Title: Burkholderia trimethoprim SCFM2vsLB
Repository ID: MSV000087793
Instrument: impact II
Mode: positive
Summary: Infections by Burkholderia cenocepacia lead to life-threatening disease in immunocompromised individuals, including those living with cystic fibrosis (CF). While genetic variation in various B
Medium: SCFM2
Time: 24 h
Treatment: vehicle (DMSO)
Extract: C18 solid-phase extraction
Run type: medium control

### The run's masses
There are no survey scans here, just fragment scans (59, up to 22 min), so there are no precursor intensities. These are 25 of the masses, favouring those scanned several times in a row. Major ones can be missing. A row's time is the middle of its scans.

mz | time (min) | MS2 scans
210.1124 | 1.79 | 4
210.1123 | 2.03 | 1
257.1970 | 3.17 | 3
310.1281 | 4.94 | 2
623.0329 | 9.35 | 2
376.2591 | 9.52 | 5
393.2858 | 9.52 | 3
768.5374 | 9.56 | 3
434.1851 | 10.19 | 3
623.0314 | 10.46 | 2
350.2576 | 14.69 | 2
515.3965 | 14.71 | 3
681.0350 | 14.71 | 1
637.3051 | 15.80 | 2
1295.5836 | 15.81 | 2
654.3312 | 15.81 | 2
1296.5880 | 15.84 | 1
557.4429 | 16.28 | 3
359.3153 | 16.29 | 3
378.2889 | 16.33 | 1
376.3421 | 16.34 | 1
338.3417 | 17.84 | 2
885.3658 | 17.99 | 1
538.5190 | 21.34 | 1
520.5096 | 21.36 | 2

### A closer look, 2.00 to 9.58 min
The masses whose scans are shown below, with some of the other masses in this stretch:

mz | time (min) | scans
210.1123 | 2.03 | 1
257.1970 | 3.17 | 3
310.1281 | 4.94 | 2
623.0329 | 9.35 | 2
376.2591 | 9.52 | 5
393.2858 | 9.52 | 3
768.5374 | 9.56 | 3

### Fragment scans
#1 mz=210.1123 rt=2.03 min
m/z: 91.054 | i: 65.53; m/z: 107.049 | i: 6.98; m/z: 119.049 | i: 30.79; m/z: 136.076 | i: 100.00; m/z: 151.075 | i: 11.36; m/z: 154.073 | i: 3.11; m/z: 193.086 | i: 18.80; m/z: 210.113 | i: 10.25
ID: Tyrosine ethyl ester, CCOC(=O)C(N)Cc1ccc(O)cc1; C11H15NO3, [M+H]+. No standard was run. Class: Carboxylic acids and derivatives.
Structure candidates for C11H15NO3 [M+H]+, most likely first:
- Tyrosine ethyl ester, CCOC(=O)C(N)Cc1ccc(O)cc1 (91%)
- other (9%)
Peak formulas, by exact mass:
- 210.113 C11H16NO3+ (precursor)
- 193.086 C11H13O3+ (NH3 lost)
- 151.075 C9H11O2+ (C2H5NO lost)
- 136.076 C8H10NO+ tyrosine immonium
- 119.049 C8H7O+ (C3H9NO2 lost)
- 107.049 C7H7O+ hydroxybenzyl
- 91.054 C7H7+ benzyl/tropylium

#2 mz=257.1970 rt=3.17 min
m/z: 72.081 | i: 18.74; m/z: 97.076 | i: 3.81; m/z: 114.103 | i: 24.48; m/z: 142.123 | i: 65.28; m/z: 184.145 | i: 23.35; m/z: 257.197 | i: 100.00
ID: Ion C12H25N4O2+, likely [M+H]+ of C12H24N4O2; structure open.
Peak formulas, by exact mass:
- 257.197 C12H25N4O2+ (precursor)
- 184.145 C9H18N3O+ (C3H7NO lost)
- 142.123 C8H16NO+
- 114.103 C5H12N3+
- 97.076 C5H9N2+
- 72.081 C4H10N+

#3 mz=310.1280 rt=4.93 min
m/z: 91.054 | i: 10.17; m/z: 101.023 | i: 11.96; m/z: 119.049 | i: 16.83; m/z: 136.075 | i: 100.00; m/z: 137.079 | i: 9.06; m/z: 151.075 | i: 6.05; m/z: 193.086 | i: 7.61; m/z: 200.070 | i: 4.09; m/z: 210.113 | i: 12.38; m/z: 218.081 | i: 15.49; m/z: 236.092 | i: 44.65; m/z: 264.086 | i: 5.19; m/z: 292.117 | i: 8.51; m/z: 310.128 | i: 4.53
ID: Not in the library, but it fragments like a known compound (CCOC(=O)C(Cc1ccc(O)cc1)NC(C)=O) offset by +58.0055 = +C2H2O2. That gives C15H19NO6 ([M+H]+). The scaffold is a hypothesis.
Peak formulas, by exact mass:
- 310.128 C15H20NO6+ (precursor)
- 264.086 C13H14NO5+ (C2H6O lost)
- 236.092 C12H14NO4+ (C3H6O2 lost)
- 210.113 C11H16NO3+
- 193.086 C11H13O3+
- 151.075 C9H11O2+
- 136.075 C8H10NO+
- 119.049 C8H7O+
- 101.023 C4H5O3+
- 91.054 C7H7+

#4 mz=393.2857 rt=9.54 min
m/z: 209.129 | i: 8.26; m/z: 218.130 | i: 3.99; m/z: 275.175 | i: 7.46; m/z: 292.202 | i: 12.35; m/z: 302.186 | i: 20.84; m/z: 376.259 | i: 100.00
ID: The ion is C21H37N4O3+. Class: Benzene and substituted derivatives.
Peak formulas, by exact mass:
- 376.259 C21H34N3O3+ (NH3 lost)
- 292.202 C16H26N3O2+
- 275.175 C16H23N2O2+
- 209.129 C11H17N2O2+

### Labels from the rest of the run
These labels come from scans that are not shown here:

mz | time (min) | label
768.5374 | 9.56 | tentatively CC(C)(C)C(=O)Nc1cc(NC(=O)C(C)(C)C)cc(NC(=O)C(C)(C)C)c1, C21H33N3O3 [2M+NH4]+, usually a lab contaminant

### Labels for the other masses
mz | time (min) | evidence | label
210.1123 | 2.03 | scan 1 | Tyrosine ethyl ester, C11H15NO3 [M+H]+
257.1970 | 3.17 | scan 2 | probably C12H24N4O2 [M+H]+
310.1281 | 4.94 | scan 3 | probably C15H19NO6 [M+H]+
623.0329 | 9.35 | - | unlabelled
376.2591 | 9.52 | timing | probably [M+H]+ of the molecule that gives 768.5374 (C21H33N3O3), usually a lab contaminant
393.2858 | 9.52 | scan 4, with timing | probably [M+NH4]+ of the molecule that gives 768.5374 (C21H33N3O3), usually a lab contaminant

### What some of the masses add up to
- At 9.56 min, 3 masses probably come from one molecule, tentatively CC(C)(C)C(=O)Nc1cc(NC(=O)C(C)(C)C)cc(NC(=O)C(C)(C)C)c1 (C21H33N3O3), usually a lab contaminant: 768.5374 [2M+NH4]+, 376.2591 [M+H]+ and 393.2858 [M+NH4]+.